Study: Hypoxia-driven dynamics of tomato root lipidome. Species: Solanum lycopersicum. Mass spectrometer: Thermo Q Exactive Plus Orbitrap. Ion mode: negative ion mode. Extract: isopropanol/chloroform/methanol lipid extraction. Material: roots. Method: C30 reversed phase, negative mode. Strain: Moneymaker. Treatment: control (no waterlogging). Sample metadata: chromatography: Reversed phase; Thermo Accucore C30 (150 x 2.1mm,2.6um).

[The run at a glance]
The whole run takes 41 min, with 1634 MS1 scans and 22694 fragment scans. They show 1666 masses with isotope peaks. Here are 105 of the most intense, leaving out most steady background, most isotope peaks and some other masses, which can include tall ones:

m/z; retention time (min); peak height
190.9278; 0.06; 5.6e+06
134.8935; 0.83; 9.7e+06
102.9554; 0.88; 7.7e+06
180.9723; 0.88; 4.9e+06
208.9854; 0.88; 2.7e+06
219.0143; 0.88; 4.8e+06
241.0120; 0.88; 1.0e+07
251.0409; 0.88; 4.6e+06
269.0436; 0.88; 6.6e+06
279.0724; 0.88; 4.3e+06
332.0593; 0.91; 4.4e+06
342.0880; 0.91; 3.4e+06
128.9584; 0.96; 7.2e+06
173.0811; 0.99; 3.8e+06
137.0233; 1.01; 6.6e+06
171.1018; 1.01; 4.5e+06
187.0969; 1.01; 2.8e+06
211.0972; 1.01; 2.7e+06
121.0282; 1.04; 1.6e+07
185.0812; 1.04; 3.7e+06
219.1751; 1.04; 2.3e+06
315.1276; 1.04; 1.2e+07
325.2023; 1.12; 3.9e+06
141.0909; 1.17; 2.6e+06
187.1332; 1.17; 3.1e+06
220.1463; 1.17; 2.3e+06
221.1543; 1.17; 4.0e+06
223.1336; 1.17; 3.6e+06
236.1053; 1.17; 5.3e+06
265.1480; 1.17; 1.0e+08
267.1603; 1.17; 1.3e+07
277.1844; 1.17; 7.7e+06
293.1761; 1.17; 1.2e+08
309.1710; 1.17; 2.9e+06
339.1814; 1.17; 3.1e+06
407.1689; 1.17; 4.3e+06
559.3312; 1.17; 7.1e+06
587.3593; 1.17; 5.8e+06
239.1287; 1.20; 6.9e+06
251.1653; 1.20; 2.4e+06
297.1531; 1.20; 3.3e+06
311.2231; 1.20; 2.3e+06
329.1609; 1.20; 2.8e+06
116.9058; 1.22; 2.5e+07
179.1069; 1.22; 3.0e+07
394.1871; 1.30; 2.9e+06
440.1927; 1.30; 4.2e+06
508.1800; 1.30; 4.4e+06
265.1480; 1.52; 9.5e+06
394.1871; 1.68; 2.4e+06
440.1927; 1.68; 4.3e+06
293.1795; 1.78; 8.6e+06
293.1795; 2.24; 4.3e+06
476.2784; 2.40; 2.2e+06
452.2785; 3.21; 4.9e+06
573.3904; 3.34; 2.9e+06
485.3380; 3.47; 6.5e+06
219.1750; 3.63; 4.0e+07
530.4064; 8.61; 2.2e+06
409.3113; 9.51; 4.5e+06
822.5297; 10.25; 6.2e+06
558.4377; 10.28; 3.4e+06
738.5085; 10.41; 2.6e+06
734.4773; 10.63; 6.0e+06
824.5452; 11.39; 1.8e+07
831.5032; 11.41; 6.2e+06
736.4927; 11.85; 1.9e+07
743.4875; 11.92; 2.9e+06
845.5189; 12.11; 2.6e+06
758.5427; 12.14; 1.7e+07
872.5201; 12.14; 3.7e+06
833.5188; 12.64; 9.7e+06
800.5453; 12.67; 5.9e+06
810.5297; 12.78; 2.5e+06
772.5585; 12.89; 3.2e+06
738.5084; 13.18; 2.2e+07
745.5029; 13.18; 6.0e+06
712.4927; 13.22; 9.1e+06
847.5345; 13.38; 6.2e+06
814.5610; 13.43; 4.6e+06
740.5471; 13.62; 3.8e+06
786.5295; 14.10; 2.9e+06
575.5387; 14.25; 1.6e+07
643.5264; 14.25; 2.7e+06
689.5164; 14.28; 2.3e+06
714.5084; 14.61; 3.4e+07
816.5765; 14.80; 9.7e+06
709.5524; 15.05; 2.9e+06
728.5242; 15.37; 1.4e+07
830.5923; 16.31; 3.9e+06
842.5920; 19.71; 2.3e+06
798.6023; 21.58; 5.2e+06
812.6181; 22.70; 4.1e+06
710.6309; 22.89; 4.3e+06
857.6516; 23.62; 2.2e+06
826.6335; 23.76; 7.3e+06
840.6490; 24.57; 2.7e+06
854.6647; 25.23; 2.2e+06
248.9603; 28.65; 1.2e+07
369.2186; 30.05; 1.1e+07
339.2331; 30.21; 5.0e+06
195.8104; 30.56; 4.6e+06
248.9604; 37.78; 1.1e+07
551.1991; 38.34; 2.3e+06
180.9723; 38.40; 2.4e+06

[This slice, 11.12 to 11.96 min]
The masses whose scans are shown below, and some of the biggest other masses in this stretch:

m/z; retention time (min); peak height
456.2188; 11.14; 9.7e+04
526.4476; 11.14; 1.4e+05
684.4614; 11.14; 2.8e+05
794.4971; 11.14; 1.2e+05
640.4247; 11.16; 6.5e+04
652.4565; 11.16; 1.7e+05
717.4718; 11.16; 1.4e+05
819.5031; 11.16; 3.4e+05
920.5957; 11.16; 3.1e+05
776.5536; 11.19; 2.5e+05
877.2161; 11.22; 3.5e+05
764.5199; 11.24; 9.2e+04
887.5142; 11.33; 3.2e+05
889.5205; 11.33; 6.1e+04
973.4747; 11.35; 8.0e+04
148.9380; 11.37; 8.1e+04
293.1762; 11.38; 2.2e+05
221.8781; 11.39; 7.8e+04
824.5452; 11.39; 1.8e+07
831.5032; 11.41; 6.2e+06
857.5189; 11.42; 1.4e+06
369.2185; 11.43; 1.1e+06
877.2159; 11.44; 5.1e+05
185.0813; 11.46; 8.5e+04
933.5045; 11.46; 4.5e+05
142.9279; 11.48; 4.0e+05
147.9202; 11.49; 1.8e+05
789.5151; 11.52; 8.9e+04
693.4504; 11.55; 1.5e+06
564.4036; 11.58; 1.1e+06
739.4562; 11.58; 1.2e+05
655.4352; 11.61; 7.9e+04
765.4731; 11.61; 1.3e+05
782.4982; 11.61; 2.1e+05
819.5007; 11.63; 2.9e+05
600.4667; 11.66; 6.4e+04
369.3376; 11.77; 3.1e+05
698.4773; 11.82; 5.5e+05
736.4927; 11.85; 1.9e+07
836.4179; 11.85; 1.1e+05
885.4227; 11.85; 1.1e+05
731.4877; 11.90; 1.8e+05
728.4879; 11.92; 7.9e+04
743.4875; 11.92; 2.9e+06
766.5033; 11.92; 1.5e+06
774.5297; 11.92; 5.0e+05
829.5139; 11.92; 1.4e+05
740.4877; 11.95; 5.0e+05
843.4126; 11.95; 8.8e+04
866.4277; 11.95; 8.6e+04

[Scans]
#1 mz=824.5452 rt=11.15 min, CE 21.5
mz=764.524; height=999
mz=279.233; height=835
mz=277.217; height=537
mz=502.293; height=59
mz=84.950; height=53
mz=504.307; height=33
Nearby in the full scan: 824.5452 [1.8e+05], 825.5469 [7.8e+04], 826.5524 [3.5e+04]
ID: Lipid: PC 18:2_18:3 (C44H78NO8P, [M+HCOO]-). Chain lengths come from the fragments; sn-positions and double-bond positions are open.
Annotated peaks: 764.524: C43H75NO8P- loss of C2H4O2 | 502.293: C25H45NO7P- | 279.233: C18H31O2- | 277.217: C18H29O2-

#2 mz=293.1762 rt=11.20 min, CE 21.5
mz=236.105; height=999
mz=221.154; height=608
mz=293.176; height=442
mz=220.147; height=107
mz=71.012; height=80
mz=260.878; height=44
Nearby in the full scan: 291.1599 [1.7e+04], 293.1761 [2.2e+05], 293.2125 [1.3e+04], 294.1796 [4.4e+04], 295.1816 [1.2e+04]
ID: C17H25O4-; most likely C17H26O4 as [M-H]-. No structure assigned. (p = 0.99).
Possible structures for C17H26O4 [M-H]- (probability): CC(C)(C)C1=CC(O)(CCC(=O)O)C=C(C(C)(C)C)C1=O 37% | CCOC(=O)C1=CC(O)(C(C)(C)C)C(=O)C(C(C)(C)C)=C1 4% | (3,5-ditert-butyl-4-hydroxyphenyl) 3-hydroxypropanoate, CC(C)(C)c1cc(OC(=O)CCO)cc(C(C)(C)C)c1O 4% | not listed 55%
Annotated peaks: 293.176: C17H25O4- precursor | 236.105: C13H16O4-• | 221.154: C14H21O2- loss of C3H4O2 | 220.147: C14H20O2-•

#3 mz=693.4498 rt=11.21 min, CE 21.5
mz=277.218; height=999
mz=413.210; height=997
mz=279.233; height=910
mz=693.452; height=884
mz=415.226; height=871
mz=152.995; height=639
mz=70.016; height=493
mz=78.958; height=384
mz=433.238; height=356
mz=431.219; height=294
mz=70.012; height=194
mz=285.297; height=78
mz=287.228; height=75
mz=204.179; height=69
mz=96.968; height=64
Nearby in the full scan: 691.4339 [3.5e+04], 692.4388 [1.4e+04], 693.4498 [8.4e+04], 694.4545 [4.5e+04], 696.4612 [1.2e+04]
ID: Fragments are those of a phosphatidic acid. Mass fits PA 18:2_18:3, C39H67O8P, as [M-H]-.
Annotated peaks: 693.452: C39H66O8P- precursor | 415.226: C21H36O6P- | 413.210: C21H34O6P- | 279.233: C18H31O2- | 277.218: C18H29O2-

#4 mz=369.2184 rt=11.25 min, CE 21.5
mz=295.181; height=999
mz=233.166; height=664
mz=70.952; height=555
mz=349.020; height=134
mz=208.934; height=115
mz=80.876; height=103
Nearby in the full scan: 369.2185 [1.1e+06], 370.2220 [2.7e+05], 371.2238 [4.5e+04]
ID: Ion formula probably C22H29N2O3-. This scan alone may not settle the call. (p = 0.73).
Annotated peaks: 295.181: C19H23N2O- loss of C3H6O2 | 233.166: C14H21N2O-

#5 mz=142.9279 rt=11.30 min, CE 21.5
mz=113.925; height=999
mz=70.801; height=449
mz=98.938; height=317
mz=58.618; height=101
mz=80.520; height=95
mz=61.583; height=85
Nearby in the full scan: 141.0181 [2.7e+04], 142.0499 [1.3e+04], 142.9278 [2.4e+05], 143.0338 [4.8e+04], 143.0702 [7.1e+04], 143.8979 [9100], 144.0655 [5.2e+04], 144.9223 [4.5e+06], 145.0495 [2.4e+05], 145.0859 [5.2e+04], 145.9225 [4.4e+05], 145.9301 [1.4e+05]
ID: Reads as inorganic or metal-containing ion. This scan alone may not settle the call. (p = 0.78)

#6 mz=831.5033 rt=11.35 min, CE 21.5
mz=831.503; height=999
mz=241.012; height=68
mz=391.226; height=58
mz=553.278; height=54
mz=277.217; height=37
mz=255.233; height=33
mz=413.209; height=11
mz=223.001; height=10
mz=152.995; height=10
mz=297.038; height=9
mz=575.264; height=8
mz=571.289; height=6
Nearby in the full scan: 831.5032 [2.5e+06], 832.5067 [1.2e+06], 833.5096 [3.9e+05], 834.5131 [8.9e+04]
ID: Fragments are those of a phosphatidylinositol. Mass fits PI 16:0_18:3, C43H77O13P, as [M-H]-. Double-bond positions are not determined.
Annotated peaks: 831.503: C43H76O13P- precursor | 575.264: C27H44O11P- | 571.289: C25H48O12P- | 553.278: C25H46O11P- | 413.209: C21H34O6P- | 391.226: C19H36O6P- | 297.038: C9H14O9P- | 277.217: C18H29O2- | 255.233: C16H31O2- | 241.012: C6H10O8P- | 223.001: C6H8O7P-

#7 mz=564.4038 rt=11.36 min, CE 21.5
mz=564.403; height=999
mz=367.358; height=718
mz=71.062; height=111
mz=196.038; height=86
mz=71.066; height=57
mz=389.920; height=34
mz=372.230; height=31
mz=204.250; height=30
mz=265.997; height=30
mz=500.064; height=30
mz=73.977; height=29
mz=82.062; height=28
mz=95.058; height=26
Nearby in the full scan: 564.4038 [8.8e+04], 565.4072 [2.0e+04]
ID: Lipid: LPE 24:0 (C29H60NO7P, [M-H]-).
Annotated peaks: 564.403: C29H59NO7P- precursor | 367.358: C24H47O2- | 196.038: C5H11NO5P-

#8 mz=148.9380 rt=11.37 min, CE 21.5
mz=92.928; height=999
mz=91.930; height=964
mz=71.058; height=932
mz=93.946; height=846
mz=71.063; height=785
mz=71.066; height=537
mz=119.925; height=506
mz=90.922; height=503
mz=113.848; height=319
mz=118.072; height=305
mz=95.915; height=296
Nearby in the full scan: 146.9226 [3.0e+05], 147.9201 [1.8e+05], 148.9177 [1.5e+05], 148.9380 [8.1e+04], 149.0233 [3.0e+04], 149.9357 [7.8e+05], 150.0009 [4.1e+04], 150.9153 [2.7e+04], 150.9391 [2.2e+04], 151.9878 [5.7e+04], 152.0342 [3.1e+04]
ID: Reads as inorganic or metal-containing ion. (p = 0.80) The spectrum may be mixed.

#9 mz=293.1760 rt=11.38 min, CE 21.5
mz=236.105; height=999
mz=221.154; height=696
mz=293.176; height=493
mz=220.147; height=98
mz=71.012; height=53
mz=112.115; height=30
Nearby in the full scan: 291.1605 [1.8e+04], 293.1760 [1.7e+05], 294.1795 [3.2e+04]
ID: C17H25O4-; most likely C17H26O4 as [M-H]-. No structure assigned. (p = 0.99).
Possible structures for C17H26O4 [M-H]- (probability): CC(C)(C)C1=CC(O)(CCC(=O)O)C=C(C(C)(C)C)C1=O 37% | CCOC(=O)C1=CC(O)(C(C)(C)C)C(=O)C(C(C)(C)C)=C1 4% | (3,5-ditert-butyl-4-hydroxyphenyl) 3-hydroxypropanoate, CC(C)(C)c1cc(OC(=O)CCO)cc(C(C)(C)C)c1O 4% | not listed 55%
Annotated peaks: 293.176: C17H25O4- precursor | 236.105: C13H16O4-• | 221.154: C14H21O2- loss of C3H4O2

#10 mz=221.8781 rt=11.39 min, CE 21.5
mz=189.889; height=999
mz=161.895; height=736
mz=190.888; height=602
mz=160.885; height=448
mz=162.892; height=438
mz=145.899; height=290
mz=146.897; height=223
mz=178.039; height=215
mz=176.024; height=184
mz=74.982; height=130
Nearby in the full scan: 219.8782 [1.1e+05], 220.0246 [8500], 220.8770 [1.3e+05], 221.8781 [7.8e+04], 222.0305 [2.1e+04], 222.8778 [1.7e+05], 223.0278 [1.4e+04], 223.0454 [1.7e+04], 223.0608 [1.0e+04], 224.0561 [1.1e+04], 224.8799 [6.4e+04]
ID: Reads as inorganic or metal-containing ion. (p = 0.80)

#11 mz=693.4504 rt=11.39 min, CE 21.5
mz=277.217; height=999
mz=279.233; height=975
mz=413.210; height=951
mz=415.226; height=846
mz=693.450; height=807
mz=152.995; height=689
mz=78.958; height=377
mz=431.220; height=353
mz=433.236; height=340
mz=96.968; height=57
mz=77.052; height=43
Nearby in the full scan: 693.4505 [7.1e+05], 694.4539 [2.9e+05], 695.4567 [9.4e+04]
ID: Level 3: PA 18:2_18:3 | C39H67O8P | [M-H]-.
Annotated peaks: 693.450: C39H66O8P- precursor | 433.236: C21H38O7P- | 431.220: C21H36O7P- | 415.226: C21H36O6P- | 413.210: C21H34O6P- | 279.233: C18H31O2- | 277.217: C18H29O2-

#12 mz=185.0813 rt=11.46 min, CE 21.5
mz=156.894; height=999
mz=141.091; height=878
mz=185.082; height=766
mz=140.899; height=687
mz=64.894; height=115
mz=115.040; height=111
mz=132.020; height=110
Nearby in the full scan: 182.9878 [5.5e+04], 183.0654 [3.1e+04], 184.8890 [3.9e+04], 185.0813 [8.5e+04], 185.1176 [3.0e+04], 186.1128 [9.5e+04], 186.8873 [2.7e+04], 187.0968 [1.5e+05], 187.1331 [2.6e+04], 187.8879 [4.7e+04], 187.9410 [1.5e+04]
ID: Precursor loses CO2 to 141.091.

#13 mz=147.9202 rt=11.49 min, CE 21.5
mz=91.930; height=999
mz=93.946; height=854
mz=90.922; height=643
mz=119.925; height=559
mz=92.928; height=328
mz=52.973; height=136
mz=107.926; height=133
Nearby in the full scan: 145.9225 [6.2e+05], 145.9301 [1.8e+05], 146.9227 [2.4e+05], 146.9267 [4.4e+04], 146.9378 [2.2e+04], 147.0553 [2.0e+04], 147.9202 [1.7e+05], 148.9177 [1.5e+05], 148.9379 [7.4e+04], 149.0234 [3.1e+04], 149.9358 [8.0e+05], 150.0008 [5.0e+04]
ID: Reads as inorganic or metal-containing ion. (p = 0.80)

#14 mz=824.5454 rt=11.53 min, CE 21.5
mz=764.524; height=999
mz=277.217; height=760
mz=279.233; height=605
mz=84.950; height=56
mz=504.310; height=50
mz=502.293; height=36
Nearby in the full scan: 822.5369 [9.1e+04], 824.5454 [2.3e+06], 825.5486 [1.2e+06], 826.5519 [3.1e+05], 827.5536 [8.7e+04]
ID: The fragments point to phosphatidylcholine: PC 18:2_18:3, C44H78NO8P, [M+HCOO]-. Double-bond positions are not determined.
Annotated peaks: 764.524: C43H75NO8P- loss of C2H4O2 | 504.310: C25H47NO7P- | 279.233: C18H31O2- | 277.217: C18H29O2-

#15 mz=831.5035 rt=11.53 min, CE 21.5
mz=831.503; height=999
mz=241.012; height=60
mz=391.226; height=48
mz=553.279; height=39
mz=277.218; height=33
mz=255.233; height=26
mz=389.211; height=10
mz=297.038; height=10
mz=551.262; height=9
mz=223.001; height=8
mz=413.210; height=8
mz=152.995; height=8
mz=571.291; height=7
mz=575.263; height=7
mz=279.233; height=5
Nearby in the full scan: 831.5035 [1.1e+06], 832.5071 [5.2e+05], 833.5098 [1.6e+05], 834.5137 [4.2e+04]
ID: The fragments point to phosphatidylinositol: PI 16:0_18:3, C43H77O13P, [M-H]-. Double-bond positions are not determined.
Annotated peaks: 831.503: C43H76O13P- precursor | 575.263: C27H44O11P- | 553.279: C25H46O11P- | 551.262: C25H44O11P- | 413.210: C21H34O6P- | 391.226: C19H36O6P- | 389.211: C26H29O3- | 297.038: C9H14O9P- | 279.233: C18H31O2- | 277.218: C18H29O2- | 255.233: C16H31O2- | 241.012: C6H10O8P- | 223.001: C6H8O7P-

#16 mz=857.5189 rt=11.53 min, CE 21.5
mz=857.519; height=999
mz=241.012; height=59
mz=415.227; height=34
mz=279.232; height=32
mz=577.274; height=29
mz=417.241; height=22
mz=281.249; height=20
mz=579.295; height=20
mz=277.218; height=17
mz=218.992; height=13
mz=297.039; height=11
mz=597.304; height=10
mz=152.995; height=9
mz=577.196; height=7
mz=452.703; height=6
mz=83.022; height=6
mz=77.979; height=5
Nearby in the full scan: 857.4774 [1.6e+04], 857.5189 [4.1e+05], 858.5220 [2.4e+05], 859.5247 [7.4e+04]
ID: Lipid: PI 36:4 (C45H79O13P, [M-H]-).
Annotated peaks: 857.519: C45H78O13P- precursor | 597.304: C27H50O12P- | 579.295: C27H48O11P- | 417.241: C21H38O6P- | 415.227: C21H36O6P- | 281.249: C18H33O2- | 279.232: C18H31O2- | 241.012: C6H10O8P-

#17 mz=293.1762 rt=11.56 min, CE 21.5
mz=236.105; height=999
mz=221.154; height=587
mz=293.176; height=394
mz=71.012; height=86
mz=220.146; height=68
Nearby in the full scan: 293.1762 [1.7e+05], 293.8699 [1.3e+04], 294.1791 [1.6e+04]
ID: C17H25O4-; most likely C17H26O4 as [M-H]-. No structure assigned. (p = 0.99).
Possible structures for C17H26O4 [M-H]- (probability): CC(C)(C)C1=CC(O)(CCC(=O)O)C=C(C(C)(C)C)C1=O 37% | CCOC(=O)C1=CC(O)(C(C)(C)C)C(=O)C(C(C)(C)C)=C1 4% | (3,5-ditert-butyl-4-hydroxyphenyl) 3-hydroxypropanoate, CC(C)(C)c1cc(OC(=O)CCO)cc(C(C)(C)C)c1O 4% | not listed 55%
Annotated peaks: 293.176: C17H25O4- precursor | 236.105: C13H16O4-• | 221.154: C14H21O2- loss of C3H4O2

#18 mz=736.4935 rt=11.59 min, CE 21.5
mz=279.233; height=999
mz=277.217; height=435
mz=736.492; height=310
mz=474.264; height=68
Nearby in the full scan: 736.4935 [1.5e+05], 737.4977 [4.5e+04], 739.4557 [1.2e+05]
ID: phosphatidylethanolamine; PE 18:2_18:3; C41H72NO8P; [M-H]-. Double-bond positions are not determined.
Annotated peaks: 736.492: C41H71NO8P- precursor | 474.264: C23H41NO7P- | 279.233: C18H31O2- | 277.217: C18H29O2-

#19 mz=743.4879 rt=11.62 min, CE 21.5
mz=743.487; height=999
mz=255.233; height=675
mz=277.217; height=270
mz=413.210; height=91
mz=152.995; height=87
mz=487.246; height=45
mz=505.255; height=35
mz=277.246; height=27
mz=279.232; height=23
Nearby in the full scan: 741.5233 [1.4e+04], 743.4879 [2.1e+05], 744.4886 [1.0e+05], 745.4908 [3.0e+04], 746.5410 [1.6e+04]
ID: Level 3: PG 16:0_18:3 | C40H73O10P | [M-H]-. Double-bond positions are not determined.
Annotated peaks: 743.487: C40H72O10P- precursor | 487.246: C24H40O8P- | 413.210: C21H34O6P- | 277.217: C18H29O2- | 255.233: C16H31O2-

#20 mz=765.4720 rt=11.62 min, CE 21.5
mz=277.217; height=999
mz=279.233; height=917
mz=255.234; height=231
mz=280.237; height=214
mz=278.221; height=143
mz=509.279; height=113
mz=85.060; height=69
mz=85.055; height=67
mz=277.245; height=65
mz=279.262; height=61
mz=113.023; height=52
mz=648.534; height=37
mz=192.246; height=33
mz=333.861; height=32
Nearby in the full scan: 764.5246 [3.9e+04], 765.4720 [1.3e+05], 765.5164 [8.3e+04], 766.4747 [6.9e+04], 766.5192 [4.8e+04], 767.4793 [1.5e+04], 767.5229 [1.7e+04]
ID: C42H70O10P-; most likely C42H71O10P as [M-H]-. No structure assigned. (p = 0.99). Likely class: Glycerophospholipids.
Annotated peaks: 279.233: C18H31O2- | 277.217: C18H29O2- | 255.234: C16H31O2-

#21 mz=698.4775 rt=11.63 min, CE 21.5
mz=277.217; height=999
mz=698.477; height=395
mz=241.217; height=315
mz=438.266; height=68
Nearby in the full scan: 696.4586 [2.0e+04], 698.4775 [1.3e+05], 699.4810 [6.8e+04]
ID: Lipid: PE 15:0_18:3 (C38H70NO8P, [M-H]-).
Annotated peaks: 698.477: C38H69NO8P- precursor | 277.217: C18H29O2- | 241.217: C15H29O2-

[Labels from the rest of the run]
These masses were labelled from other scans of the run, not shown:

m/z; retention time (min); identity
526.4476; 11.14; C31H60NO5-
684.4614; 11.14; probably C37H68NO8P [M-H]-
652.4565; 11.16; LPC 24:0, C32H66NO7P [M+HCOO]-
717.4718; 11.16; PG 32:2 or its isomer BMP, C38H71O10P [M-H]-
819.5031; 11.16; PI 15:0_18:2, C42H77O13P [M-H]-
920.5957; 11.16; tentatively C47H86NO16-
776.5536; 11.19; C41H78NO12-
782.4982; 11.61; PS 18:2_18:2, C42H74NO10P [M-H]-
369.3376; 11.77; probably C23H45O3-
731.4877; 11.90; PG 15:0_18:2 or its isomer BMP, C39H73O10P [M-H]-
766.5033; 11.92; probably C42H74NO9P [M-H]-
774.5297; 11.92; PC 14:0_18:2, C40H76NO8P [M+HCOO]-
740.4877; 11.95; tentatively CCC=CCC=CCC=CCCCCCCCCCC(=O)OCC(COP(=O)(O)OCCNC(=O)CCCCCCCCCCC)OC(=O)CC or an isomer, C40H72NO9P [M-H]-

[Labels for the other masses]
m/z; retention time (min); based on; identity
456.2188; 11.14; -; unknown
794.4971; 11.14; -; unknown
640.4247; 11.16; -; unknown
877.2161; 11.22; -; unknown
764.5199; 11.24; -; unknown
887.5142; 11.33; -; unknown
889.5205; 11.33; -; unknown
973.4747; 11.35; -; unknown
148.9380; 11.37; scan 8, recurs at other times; probably an inorganic or metal-containing ion (perhaps background, or a peak's tail)
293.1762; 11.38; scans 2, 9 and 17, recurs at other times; probably C17H26O4 [M-H]- (perhaps background, or a peak's tail)
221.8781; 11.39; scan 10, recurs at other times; probably an inorganic or metal-containing ion (perhaps background, or a peak's tail)
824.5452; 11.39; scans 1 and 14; PC 18:2_18:3, C44H78NO8P [M+HCOO]-
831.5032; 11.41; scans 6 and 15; PI 16:0_18:3, C43H77O13P [M-H]-
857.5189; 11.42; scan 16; PI 36:4, C45H79O13P [M-H]-
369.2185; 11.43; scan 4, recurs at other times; tentatively C22H29N2O3- (perhaps background, or a peak's tail)
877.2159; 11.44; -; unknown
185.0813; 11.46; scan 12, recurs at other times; unknown (perhaps background, or a peak's tail)
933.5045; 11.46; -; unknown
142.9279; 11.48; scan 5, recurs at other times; probably an inorganic or metal-containing ion (perhaps background, or a peak's tail)
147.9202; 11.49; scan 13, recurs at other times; probably an inorganic or metal-containing ion (perhaps background, or a peak's tail)
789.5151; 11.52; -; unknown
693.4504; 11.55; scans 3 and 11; PA 18:2_18:3, C39H67O8P [M-H]-
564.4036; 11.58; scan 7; LPE 24:0, C29H60NO7P [M-H]-
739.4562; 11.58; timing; probably [M+HCOO]- of the molecule that gives 693.4504 (PA 18:2_18:3)
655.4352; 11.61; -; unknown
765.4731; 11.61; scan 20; probably C42H71O10P [M-H]-
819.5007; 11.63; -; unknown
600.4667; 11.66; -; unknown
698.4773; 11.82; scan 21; PE 15:0_18:3, C38H70NO8P [M-H]-
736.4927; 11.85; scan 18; PE 18:2_18:3, C41H72NO8P [M-H]-
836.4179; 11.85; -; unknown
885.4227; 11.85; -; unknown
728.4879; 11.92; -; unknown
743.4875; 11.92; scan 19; PG 16:0_18:3 or its isomer BMP, C40H73O10P [M-H]-
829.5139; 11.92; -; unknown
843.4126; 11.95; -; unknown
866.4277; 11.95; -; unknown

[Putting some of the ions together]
- At 11.55 min, 2 masses probably come from one molecule, PA 18:2_18:3 (C39H67O8P): 693.4504 [M-H]- and 739.4562 [M+HCOO]-.